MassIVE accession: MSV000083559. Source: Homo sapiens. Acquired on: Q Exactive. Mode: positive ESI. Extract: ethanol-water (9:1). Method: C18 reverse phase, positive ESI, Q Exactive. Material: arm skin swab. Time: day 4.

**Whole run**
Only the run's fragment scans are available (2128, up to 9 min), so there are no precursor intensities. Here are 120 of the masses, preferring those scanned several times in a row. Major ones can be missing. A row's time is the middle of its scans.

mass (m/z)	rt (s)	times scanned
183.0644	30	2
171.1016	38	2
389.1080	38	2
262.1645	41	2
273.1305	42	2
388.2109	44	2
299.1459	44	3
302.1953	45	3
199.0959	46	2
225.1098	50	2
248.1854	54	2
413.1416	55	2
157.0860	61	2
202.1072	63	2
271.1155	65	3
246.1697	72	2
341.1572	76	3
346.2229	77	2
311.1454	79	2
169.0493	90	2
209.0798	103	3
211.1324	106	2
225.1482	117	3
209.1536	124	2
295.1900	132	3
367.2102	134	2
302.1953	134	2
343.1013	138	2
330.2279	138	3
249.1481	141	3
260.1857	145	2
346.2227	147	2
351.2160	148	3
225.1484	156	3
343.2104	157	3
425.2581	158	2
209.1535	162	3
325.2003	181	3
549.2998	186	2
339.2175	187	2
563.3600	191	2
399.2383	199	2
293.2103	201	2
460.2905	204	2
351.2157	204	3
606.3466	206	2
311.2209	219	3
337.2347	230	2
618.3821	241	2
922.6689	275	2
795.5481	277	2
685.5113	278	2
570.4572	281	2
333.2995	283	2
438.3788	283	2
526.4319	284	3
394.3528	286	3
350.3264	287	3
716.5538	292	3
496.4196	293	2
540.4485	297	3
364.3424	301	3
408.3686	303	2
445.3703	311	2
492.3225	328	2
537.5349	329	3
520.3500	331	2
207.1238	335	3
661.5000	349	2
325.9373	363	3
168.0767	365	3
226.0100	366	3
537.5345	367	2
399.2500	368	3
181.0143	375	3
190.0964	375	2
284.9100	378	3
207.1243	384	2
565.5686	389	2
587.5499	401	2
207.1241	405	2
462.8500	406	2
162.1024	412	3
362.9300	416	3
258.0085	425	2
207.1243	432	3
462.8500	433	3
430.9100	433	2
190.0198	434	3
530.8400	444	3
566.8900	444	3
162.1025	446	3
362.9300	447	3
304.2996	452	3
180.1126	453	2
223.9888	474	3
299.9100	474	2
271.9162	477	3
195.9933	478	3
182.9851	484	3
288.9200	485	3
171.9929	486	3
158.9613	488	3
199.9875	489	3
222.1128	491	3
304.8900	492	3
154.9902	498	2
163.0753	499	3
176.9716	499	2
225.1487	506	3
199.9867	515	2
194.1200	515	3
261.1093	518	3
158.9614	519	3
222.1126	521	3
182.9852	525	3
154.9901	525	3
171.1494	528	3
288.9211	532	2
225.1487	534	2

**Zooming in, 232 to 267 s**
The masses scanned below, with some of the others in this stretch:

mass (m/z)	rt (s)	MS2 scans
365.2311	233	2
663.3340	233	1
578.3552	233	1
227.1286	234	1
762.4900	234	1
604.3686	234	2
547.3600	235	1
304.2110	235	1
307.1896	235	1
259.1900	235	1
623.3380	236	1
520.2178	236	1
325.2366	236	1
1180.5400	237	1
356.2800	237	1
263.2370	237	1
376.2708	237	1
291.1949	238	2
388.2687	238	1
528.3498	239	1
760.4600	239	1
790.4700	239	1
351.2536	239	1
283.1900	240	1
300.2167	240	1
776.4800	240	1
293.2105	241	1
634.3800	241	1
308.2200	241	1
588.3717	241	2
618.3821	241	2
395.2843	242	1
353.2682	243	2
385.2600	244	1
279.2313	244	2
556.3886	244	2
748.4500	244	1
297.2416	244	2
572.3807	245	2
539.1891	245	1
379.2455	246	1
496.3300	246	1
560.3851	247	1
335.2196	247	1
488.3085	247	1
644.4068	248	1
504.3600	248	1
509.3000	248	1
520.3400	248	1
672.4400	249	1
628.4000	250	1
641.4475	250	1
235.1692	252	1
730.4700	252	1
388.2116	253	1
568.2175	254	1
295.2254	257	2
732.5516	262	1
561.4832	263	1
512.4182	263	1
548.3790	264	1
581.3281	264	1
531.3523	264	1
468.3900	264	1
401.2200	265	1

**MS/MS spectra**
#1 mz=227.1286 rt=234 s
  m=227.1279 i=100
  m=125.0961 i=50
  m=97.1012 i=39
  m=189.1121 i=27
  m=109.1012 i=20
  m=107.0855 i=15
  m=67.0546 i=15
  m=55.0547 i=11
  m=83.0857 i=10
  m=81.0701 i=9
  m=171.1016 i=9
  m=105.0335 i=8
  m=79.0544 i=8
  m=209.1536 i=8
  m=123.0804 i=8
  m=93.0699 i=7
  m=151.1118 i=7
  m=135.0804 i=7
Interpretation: Ion formula C12H19O4+; adduct and structure open. Possibly formed in the source.
Fragment ions:
- 55.0547 = C4H7+ loss of C8H12O4
- 67.0546 = C5H7+ loss of C7H12O4
- 79.0544 = C6H7+ loss of C6H12O4
- 81.0701 = C6H9+ loss of C6H10O4
- 83.0857 = C6H11+ loss of C6H8O4
- 93.0699 = C7H9+ loss of C5H10O4
- 97.1012 = C7H13+ loss of C5H6O4
- 105.0335 = C7H5O+
- 107.0855 = C8H11+ loss of C4H8O4
- 109.1012 = C8H13+ loss of C4H6O4
- 151.1118 = C10H15O+ loss of C2H4O3
- 171.1016 = C9H15O3+ loss of C3H4O
- 189.1121 = C9H17O4+ loss of C3H2
- 227.1279 = C12H19O4+ (precursor)

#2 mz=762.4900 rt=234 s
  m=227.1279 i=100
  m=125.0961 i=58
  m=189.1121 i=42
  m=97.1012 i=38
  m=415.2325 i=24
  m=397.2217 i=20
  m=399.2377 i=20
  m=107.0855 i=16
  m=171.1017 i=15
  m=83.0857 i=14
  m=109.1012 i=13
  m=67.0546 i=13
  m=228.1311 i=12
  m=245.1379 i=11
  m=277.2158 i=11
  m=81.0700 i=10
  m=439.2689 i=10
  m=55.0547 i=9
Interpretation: Low-mass fragments fit 109.1012 C8H13+, 107.0855 C8H11+, 97.1012 C7H13+, 83.0857 C6H11+, 81.0700 C6H9+, 67.0546 C5H7+, 55.0547 C4H7+.

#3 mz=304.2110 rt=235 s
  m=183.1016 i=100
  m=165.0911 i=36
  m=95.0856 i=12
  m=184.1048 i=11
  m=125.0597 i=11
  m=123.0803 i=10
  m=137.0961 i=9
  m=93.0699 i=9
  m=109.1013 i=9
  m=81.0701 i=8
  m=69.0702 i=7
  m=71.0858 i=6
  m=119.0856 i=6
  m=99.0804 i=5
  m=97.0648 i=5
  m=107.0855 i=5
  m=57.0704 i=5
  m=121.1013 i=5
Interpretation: Low-mass fragments fit 119.0856 C9H11+, 109.1013 C8H13+, 107.0855 C8H11+, 95.0856 C7H11+, 93.0699 C7H9+, 81.0701 C6H9+, 71.0858 C5H11+, 69.0702 C5H9+. Candidate ion formulas, none certain: C15H30NO5+, score 0.37.

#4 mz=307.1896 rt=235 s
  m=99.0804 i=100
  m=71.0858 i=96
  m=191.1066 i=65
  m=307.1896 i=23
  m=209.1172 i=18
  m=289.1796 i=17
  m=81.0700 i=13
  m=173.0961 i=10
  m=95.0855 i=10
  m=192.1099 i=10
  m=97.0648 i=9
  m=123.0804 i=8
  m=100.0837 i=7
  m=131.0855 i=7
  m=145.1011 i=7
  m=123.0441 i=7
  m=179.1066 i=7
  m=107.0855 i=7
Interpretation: Ion formula C18H27O4+; adduct and structure open.
Fragment ions:
- 71.0858 = C5H11+
- 81.0700 = C6H9+
- 95.0855 = C7H11+
- 97.0648 = C6H9O+
- 99.0804 = C6H11O+
- 107.0855 = C8H11+
- 123.0441 = C7H7O2+ loss of C11H20O2
- 131.0855 = C10H11+ loss of C8H16O4
- 145.1011 = C11H13+ loss of C7H14O4
- 173.0961 = C12H13O+ loss of C6H14O3
- 179.1066 = C11H15O2+ loss of C7H12O2
- 191.1066 = C12H15O2+ loss of C6H12O2
- 209.1172 = C12H17O3+ loss of C6H10O
- 289.1796 = C18H25O3+ loss of H2O
- 307.1896 = C18H27O4+ (precursor)

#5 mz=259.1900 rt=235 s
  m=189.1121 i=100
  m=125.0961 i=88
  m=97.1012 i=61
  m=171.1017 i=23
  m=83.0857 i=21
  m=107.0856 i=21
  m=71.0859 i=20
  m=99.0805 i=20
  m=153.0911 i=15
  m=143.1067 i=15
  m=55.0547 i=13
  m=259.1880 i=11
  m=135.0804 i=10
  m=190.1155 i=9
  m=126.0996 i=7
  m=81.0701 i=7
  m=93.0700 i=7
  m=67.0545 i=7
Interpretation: Ion C14H27O4+, likely [M+H]+ of C14H26O4; structure open. Likely class: Fatty Acyls.
Possible structures for C14H26O4 [M+H]+ (probability):
- 9-(3-methylbutoxy)-9-oxononanoic acid, CC(C)CCOC(=O)CCCCCCCC(=O)O: 0.34
- 9-oxo-9-pentoxynonanoic acid, CCCCCOC(=O)CCCCCCCC(=O)O: 0.14
- 8-hexanoyloxyoctanoic acid, CCCCCC(=O)OCCCCCCCC(=O)O (in silico): 0.04
- not listed: 0.48
Fragment ions:
- 55.0547 = C4H7+
- 67.0545 = C5H7+ loss of C9H20O4
- 71.0859 = C5H11+ loss of C9H16O4
- 81.0701 = C6H9+ loss of C8H18O4
- 83.0857 = C6H11+ loss of C8H16O4
- 93.0700 = C7H9+
- 97.1012 = C7H13+ loss of C7H14O4
- 99.0805 = C6H11O+ loss of C8H16O3
- 107.0856 = C8H11+
- 143.1067 = C8H15O2+ loss of C6H12O2
- 171.1017 = C9H15O3+ loss of C5H12O
- 189.1121 = C9H17O4+ loss of C5H10
- 259.1880 = C14H27O4+ (precursor)

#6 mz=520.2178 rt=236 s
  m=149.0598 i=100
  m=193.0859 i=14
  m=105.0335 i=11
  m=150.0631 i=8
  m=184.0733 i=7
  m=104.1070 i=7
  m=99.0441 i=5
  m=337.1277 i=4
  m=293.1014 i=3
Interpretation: Ion C26H34NO10+, likely [M+NH4]+ of C26H30O10; structure open.
Possible structures for C26H30O10 [M+NH4]+ (probability):
- O=C(CCC(=O)OCCOCCOC(=O)c1ccccc1)OCCOCCOC(=O)c1ccccc1 (in silico): 0.23
- not listed: 0.77
Fragment ions:
- 99.0441 = C5H7O2+
- 105.0335 = C7H5O+
- 149.0598 = C9H9O2+
- 193.0859 = C11H13O3+

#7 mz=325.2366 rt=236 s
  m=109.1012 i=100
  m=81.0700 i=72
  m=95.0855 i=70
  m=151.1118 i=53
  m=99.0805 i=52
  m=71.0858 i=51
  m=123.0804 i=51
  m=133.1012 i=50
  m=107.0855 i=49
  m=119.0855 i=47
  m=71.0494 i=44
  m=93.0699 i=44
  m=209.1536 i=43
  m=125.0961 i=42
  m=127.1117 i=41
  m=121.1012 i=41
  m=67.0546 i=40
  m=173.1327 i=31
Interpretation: Best ion formula, uncertain: C19H33O4+.
Fragment ions:
- 67.0546 = C5H7+
- 71.0494 = C4H7O+
- 71.0858 = C5H11+
- 81.0700 = C6H9+
- 93.0699 = C7H9+
- 95.0855 = C7H11+
- 99.0805 = C6H11O+
- 107.0855 = C8H11+
- 109.1012 = C8H13+
- 119.0855 = C9H11+
- 127.1117 = C8H15O+ loss of C11H18O3
- 151.1118 = C10H15O+ loss of C9H18O3
- 173.1327 = C13H17+
- 209.1536 = C13H21O2+ loss of C6H12O2

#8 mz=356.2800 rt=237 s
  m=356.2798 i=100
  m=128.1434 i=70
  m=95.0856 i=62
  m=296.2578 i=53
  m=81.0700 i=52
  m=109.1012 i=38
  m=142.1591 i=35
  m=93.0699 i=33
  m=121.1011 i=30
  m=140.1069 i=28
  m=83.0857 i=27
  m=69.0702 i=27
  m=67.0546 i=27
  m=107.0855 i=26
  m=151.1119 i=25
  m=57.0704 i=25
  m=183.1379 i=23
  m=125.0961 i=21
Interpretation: Best ion formula, uncertain: C20H38NO4+.
Fragment ions:
- 57.0704 = C4H9+
- 67.0546 = C5H7+
- 69.0702 = C5H9+
- 81.0700 = C6H9+
- 83.0857 = C6H11+
- 93.0699 = C7H9+
- 95.0856 = C7H11+
- 107.0855 = C8H11+
- 109.1012 = C8H13+
- 128.1434 = C8H18N+
- 140.1069 = C8H14NO+
- 142.1591 = C9H20N+
- 151.1119 = C10H15O+
- 183.1379 = C11H19O2+ loss of C9H19NO2
- 296.2578 = C18H34NO2+ loss of C2H4O2
- 356.2798 = C20H38NO4+ (precursor)

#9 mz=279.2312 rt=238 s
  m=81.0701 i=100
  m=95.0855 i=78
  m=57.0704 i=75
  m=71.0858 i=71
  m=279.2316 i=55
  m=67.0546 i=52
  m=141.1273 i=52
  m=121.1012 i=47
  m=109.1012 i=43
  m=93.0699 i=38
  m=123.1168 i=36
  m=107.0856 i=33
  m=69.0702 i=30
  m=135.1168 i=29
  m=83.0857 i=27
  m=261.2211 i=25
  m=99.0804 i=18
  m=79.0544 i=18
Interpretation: Ion formula C18H31O2+; adduct and structure open.
Fragment ions:
- 57.0704 = C4H9+
- 67.0546 = C5H7+
- 69.0702 = C5H9+
- 71.0858 = C5H11+
- 79.0544 = C6H7+
- 81.0701 = C6H9+ loss of C12H22O2
- 83.0857 = C6H11+ loss of C12H20O2
- 93.0699 = C7H9+ loss of C11H22O2
- 95.0855 = C7H11+ loss of C11H20O2
- 99.0804 = C6H11O+ loss of C12H20O
- 107.0856 = C8H11+ loss of C10H20O2
- 109.1012 = C8H13+ loss of C10H18O2
- 123.1168 = C9H15+ loss of C9H16O2
- 135.1168 = C10H15+ loss of C8H16O2
- 141.1273 = C9H17O+ loss of C9H14O
- 261.2211 = C18H29O+ loss of H2O
- 279.2316 = C18H31O2+ (precursor)

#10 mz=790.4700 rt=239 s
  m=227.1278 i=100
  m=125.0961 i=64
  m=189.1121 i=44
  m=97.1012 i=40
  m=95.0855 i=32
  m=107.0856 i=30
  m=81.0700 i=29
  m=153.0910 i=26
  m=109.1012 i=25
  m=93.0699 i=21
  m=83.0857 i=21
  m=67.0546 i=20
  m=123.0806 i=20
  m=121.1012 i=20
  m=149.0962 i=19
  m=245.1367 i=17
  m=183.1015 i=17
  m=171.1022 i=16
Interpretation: Low-mass fragments fit 171.1022 C9H15O3+, 109.1012 C8H13+, 107.0856 C8H11+, 97.1012 C7H13+, 95.0855 C7H11+, 93.0699 C7H9+, 83.0857 C6H11+, 81.0700 C6H9+, 67.0546 C5H7+.

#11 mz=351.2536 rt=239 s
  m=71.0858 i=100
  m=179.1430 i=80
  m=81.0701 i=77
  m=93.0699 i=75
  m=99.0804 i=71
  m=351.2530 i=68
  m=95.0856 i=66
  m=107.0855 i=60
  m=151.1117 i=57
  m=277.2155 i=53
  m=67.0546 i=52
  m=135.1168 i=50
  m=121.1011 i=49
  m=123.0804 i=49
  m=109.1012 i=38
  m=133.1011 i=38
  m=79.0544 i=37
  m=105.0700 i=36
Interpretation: Ion formula C21H35O4+; adduct and structure open.
Fragment ions:
- 67.0546 = C5H7+
- 71.0858 = C5H11+
- 79.0544 = C6H7+
- 81.0701 = C6H9+
- 93.0699 = C7H9+
- 95.0856 = C7H11+
- 99.0804 = C6H11O+
- 105.0700 = C8H9+
- 107.0855 = C8H11+
- 109.1012 = C8H13+
- 135.1168 = C10H15+
- 151.1117 = C10H15O+
- 179.1430 = C12H19O+ loss of C9H16O3
- 277.2155 = C18H29O2+ loss of C3H6O2
- 351.2530 = C21H35O4+ (precursor)

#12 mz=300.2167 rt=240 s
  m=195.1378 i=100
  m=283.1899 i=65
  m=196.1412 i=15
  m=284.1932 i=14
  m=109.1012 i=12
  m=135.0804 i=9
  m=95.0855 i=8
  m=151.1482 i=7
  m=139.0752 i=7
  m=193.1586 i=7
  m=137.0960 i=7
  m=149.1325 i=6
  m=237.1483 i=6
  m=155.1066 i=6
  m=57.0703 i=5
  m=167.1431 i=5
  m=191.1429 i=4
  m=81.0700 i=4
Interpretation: Ion C16H30NO4+, likely [M+NH4]+ of C16H26O4; structure open.
Fragment ions:
- 57.0703 = C4H9+
- 81.0700 = C6H9+
- 95.0855 = C7H11+
- 109.1012 = C8H13+ loss of C8H17NO4
- 137.0960 = C9H13O+ loss of C7H17NO3
- 139.0752 = C8H11O2+ loss of C8H19NO2
- 149.1325 = C11H17+ loss of C5H13NO4
- 151.1482 = C11H19+ loss of C5H11NO4
- 155.1066 = C9H15O2+ loss of C7H15NO2
- 167.1431 = C11H19O+ loss of C5H11NO3
- 191.1429 = C13H19O+
- 193.1586 = C13H21O+ loss of C3H9NO3
- 195.1378 = C12H19O2+ loss of C4H11NO2
- 237.1483 = C14H21O3+
- 283.1899 = C16H27O4+ loss of NH3

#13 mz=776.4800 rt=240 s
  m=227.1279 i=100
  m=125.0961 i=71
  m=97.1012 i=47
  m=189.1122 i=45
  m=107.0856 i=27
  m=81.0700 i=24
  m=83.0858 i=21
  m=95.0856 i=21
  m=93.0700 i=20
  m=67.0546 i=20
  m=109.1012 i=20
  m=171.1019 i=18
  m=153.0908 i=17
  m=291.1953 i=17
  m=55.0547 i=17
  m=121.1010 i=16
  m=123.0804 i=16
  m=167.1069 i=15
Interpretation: Ion C39H70NO14+, likely [M+NH4]+ of C39H66O14; structure open. A better scan would help confirm this.
Fragment ions:
- 55.0547 = C4H7+
- 67.0546 = C5H7+
- 81.0700 = C6H9+
- 83.0858 = C6H11+
- 93.0700 = C7H9+
- 95.0856 = C7H11+
- 97.1012 = C7H13+
- 107.0856 = C8H11+
- 109.1012 = C8H13+
- 153.0908 = C9H13O2+
- 167.1069 = C10H15O2+
- 171.1019 = C9H15O3+
- 189.1122 = C9H17O4+
- 227.1279 = C12H19O4+
- 291.1953 = C18H27O3+

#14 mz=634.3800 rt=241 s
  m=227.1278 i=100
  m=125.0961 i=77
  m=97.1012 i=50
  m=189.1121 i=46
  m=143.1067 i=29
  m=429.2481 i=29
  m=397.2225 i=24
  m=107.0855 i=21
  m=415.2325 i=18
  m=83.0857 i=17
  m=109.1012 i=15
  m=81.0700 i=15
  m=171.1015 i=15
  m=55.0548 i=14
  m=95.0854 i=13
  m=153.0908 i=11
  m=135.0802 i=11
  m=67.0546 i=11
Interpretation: Ion C31H56NO12+, likely [M+NH4]+ of C31H52O12; structure open.
Fragment ions:
- 55.0548 = C4H7+
- 67.0546 = C5H7+
- 81.0700 = C6H9+
- 83.0857 = C6H11+
- 95.0854 = C7H11+
- 97.1012 = C7H13+
- 107.0855 = C8H11+
- 109.1012 = C8H13+
- 143.1067 = C8H15O2+
- 153.0908 = C9H13O2+
- 171.1015 = C9H15O3+
- 189.1121 = C9H17O4+
- 227.1278 = C12H19O4+
- 397.2225 = C21H33O7+
- 415.2325 = C21H35O8+
- 429.2481 = C22H37O8+

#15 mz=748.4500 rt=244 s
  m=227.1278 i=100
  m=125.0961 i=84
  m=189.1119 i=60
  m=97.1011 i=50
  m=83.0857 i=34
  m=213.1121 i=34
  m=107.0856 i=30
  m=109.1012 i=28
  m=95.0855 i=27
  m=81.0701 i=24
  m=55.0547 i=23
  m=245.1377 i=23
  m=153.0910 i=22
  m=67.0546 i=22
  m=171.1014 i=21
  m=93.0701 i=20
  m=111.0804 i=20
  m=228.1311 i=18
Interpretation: Low-mass fragments fit 109.1012 C8H13+, 107.0856 C8H11+, 97.1011 C7H13+, 95.0855 C7H11+, 93.0701 C7H9+, 83.0857 C6H11+, 81.0701 C6H9+, 67.0546 C5H7+, 55.0547 C4H7+. Candidate ion formulas, none certain: C37H66NO14+, score 0.12.

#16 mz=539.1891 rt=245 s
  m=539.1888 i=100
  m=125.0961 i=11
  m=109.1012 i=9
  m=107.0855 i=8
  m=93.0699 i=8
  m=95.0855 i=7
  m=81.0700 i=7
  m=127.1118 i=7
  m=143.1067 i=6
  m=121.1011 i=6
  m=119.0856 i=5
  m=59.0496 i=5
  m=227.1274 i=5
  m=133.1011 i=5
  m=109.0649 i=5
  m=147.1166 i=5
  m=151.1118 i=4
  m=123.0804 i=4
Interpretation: Ion C27H32NaO10+, likely [M+Na]+ of C27H32O10; structure open. Another ion of the same compound would help confirm this.
Fragment ions:
- 59.0496 = C3H7O+
- 81.0700 = C6H9+
- 93.0699 = C7H9+
- 95.0855 = C7H11+
- 107.0855 = C8H11+
- 109.0649 = C7H9O+
- 109.1012 = C8H13+
- 119.0856 = C9H11+
- 127.1118 = C8H15O+
- 143.1067 = C8H15O2+
- 147.1166 = C11H15+
- 151.1118 = C10H15O+
- 227.1274 = C12H19O4+
- 539.1888 = C27H32NaO10+ (precursor)

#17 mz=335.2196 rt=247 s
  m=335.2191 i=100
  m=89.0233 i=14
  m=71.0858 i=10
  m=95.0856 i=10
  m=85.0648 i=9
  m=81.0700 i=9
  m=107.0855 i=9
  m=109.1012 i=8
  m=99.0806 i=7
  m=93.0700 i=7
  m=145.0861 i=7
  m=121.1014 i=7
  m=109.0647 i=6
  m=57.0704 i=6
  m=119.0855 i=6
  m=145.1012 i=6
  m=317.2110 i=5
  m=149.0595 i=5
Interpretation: Ion C18H32NaO4+, likely [M+Na]+ of C18H32O4; structure open.
Fragment ions:
- 57.0704 = C4H9+
- 71.0858 = C5H11+
- 81.0700 = C6H9+
- 85.0648 = C5H9O+
- 89.0233 = C3H5O3+
- 93.0700 = C7H9+
- 95.0856 = C7H11+
- 99.0806 = C6H11O+
- 107.0855 = C8H11+
- 109.0647 = C7H9O+
- 109.1012 = C8H13+
- 119.0855 = C9H11+
- 145.0861 = C7H13O3+ loss of C11H19NaO
- 145.1012 = C11H13+
- 149.0595 = C9H9O2+
- 335.2191 = C18H32NaO4+ (precursor)

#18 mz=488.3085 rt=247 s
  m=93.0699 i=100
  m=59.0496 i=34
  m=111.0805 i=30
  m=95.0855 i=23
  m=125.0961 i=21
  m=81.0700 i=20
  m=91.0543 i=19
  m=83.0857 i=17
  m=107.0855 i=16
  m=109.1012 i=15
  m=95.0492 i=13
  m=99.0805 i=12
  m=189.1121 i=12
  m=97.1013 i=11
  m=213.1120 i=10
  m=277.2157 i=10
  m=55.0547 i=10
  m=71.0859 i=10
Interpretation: Low-mass fragments fit 109.1012 C8H13+, 107.0855 C8H11+, 97.1013 C7H13+, 95.0855 C7H11+, 93.0699 C7H9+, 91.0543 C7H7+, 83.0857 C6H11+, 81.0700 C6H9+, 71.0859 C5H11+, 59.0496 C3H7O+, 55.0547 C4H7+. Often a marker: 91.0543 (benzyl or tropylium); isomers are possible. Candidate ion formulas, none certain: C21H46NO11+, score 0.21.

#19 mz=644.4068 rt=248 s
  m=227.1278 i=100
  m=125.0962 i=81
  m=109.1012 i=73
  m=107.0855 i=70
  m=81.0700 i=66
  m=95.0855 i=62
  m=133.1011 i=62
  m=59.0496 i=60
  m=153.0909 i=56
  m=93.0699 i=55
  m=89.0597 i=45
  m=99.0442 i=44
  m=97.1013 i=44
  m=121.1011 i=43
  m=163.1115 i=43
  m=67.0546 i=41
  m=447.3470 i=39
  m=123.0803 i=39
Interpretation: Low-mass fragments fit 109.1012 C8H13+, 107.0855 C8H11+, 97.1013 C7H13+, 95.0855 C7H11+, 93.0699 C7H9+, 89.0597 C4H9O2+, 81.0700 C6H9+, 67.0546 C5H7+, 59.0496 C3H7O+. Often a marker: 89.0597 (polyethylene glycol unit); isomers are possible.

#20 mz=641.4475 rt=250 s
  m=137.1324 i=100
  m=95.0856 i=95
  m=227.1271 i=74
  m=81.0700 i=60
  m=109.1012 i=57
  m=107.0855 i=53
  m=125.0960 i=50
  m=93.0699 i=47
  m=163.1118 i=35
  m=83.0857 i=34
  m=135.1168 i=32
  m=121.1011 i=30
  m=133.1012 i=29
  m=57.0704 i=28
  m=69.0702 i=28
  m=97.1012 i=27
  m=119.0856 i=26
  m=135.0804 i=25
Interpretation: Candidate ion formulas, none certain: C32H65O12+, score 0.53. Top candidate: [M+H]+ of C32H64O12. Under C32H65O12+: fragment formulas: 227.1271 C12H19O4+, 163.1118 C11H15O+, 137.1324 C10H17+, 135.1168 C10H15+, 119.0856 C9H11+, 109.1012 C8H13+, 107.0855 C8H11+, 97.1012 C7H13+, 95.0856 C7H11+, 93.0699 C7H9+, 83.0857 C6H11+, 81.0700 C6H9+, 69.0702 C5H9+, 57.0704 C4H9+.

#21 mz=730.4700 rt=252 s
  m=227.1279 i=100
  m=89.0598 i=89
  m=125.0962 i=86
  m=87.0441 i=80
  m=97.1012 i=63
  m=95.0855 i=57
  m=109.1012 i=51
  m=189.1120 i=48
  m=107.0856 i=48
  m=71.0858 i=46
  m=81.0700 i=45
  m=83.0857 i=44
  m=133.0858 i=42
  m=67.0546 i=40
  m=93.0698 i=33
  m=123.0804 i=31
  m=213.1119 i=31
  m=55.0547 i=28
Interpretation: Ion formula C36H69NNaO12+; adduct and structure open. Another ion of the same compound would help confirm this.
Fragment ions:
- 55.0547 = C4H7+
- 67.0546 = C5H7+
- 71.0858 = C5H11+
- 81.0700 = C6H9+
- 83.0857 = C6H11+
- 87.0441 = C4H7O2+
- 89.0598 = C4H9O2+
- 93.0698 = C7H9+
- 95.0855 = C7H11+
- 97.1012 = C7H13+
- 107.0856 = C8H11+
- 109.1012 = C8H13+
- 189.1120 = C9H17O4+
- 213.1119 = C11H17O4+
- 227.1279 = C12H19O4+

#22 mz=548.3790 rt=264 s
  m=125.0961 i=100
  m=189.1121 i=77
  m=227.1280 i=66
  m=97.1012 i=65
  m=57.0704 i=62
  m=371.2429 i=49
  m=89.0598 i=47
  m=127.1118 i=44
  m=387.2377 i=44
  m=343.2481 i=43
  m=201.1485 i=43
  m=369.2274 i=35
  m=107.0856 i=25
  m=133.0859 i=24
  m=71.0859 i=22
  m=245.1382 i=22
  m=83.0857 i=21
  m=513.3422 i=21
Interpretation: Best ion formula, uncertain: C28H54NO9+.
Fragment ions:
- 57.0704 = C4H9+
- 71.0859 = C5H11+
- 83.0857 = C6H11+
- 89.0598 = C4H9O2+
- 97.1012 = C7H13+
- 107.0856 = C8H11+
- 127.1118 = C8H15O+
- 189.1121 = C9H17O4+
- 201.1485 = C11H21O3+
- 227.1280 = C12H19O4+
- 245.1382 = C12H21O5+
- 343.2481 = C19H35O5+
- 371.2429 = C20H35O6+ loss of C8H19NO3
- 387.2377 = C20H35O7+ loss of C8H19NO2
- 513.3422 = C28H49O8+ loss of H2O + NH3

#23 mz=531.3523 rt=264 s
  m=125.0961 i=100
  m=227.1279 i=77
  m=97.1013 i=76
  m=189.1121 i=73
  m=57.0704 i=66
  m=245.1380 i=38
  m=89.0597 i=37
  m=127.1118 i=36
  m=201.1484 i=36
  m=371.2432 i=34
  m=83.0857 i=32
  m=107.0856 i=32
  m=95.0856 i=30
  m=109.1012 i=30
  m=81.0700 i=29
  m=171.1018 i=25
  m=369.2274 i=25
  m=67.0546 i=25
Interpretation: Best ion formula, uncertain: C28H51O9+.
Fragment ions:
- 57.0704 = C4H9+
- 67.0546 = C5H7+
- 81.0700 = C6H9+
- 83.0857 = C6H11+
- 89.0597 = C4H9O2+
- 95.0856 = C7H11+
- 97.1013 = C7H13+
- 107.0856 = C8H11+
- 109.1012 = C8H13+
- 127.1118 = C8H15O+
- 171.1018 = C9H15O3+
- 189.1121 = C9H17O4+
- 201.1484 = C11H21O3+
- 227.1279 = C12H19O4+
- 245.1380 = C12H21O5+
- 369.2274 = C20H33O6+ loss of C8H18O3
- 371.2432 = C20H35O6+ loss of C8H16O3

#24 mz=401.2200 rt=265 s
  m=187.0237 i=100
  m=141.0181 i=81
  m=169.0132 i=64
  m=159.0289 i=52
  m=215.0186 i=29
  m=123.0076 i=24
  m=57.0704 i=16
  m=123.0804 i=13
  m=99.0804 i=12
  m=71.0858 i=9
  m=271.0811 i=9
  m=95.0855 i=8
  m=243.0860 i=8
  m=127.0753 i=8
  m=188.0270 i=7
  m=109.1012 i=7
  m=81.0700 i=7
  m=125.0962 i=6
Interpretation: Low-mass fragments fit 109.1012 C8H13+, 95.0855 C7H11+, 81.0700 C6H9+, 71.0858 C5H11+, 57.0704 C4H9+.

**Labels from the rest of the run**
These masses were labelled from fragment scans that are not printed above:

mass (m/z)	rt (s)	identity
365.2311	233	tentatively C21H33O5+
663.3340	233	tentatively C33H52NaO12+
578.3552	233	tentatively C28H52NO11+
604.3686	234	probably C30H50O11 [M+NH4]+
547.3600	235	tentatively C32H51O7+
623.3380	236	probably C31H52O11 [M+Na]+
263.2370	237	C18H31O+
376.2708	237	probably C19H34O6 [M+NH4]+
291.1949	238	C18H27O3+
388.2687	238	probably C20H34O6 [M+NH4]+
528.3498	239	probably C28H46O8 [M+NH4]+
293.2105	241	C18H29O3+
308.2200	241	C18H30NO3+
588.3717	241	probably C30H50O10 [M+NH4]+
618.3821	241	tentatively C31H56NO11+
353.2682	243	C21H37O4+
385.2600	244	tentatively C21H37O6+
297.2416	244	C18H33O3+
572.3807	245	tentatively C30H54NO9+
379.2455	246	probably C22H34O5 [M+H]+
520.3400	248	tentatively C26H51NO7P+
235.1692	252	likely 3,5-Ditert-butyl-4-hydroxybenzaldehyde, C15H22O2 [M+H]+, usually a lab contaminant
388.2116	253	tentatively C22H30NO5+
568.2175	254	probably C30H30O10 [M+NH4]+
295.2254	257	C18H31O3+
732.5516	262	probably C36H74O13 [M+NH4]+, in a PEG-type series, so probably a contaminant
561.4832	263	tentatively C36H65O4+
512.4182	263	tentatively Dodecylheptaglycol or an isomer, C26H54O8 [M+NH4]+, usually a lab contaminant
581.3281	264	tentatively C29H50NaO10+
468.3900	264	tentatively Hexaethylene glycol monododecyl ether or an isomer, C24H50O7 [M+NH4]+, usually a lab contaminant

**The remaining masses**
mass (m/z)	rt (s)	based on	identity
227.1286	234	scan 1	C12H19O4+
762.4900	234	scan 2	unknown
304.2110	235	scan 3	unknown
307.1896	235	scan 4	C18H27O4+
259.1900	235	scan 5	probably C14H26O4 [M+H]+
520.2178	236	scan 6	probably C26H30O10 [M+NH4]+
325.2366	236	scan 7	tentatively C19H33O4+
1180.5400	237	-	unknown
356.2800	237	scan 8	tentatively C20H38NO4+
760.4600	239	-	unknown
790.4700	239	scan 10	unknown
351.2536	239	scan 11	C21H35O4+
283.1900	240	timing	probably [M+H]+ of the molecule that gives 300.2167 (C16H26O4)
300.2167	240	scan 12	probably C16H26O4 [M+NH4]+
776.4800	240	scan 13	probably C39H66O14 [M+NH4]+
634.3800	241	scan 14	probably C31H52O12 [M+NH4]+
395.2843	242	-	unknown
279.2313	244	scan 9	C18H31O2+
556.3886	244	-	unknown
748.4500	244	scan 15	unknown
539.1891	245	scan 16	probably C27H32O10 [M+Na]+
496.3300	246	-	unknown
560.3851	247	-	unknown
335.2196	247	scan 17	probably C18H32O4 [M+Na]+
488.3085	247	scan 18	unknown
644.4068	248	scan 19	unknown
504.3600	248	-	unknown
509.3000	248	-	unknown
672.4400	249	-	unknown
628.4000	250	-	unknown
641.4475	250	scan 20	unknown
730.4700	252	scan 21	probably C36H69NNaO12+
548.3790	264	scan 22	tentatively C28H54NO9+
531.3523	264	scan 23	tentatively C28H51O9+
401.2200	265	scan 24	unknown

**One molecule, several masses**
- At 240 s, 2 masses probably come from one molecule, C16H26O4: 300.2167 [M+NH4]+ and 283.1900 [M+H]+.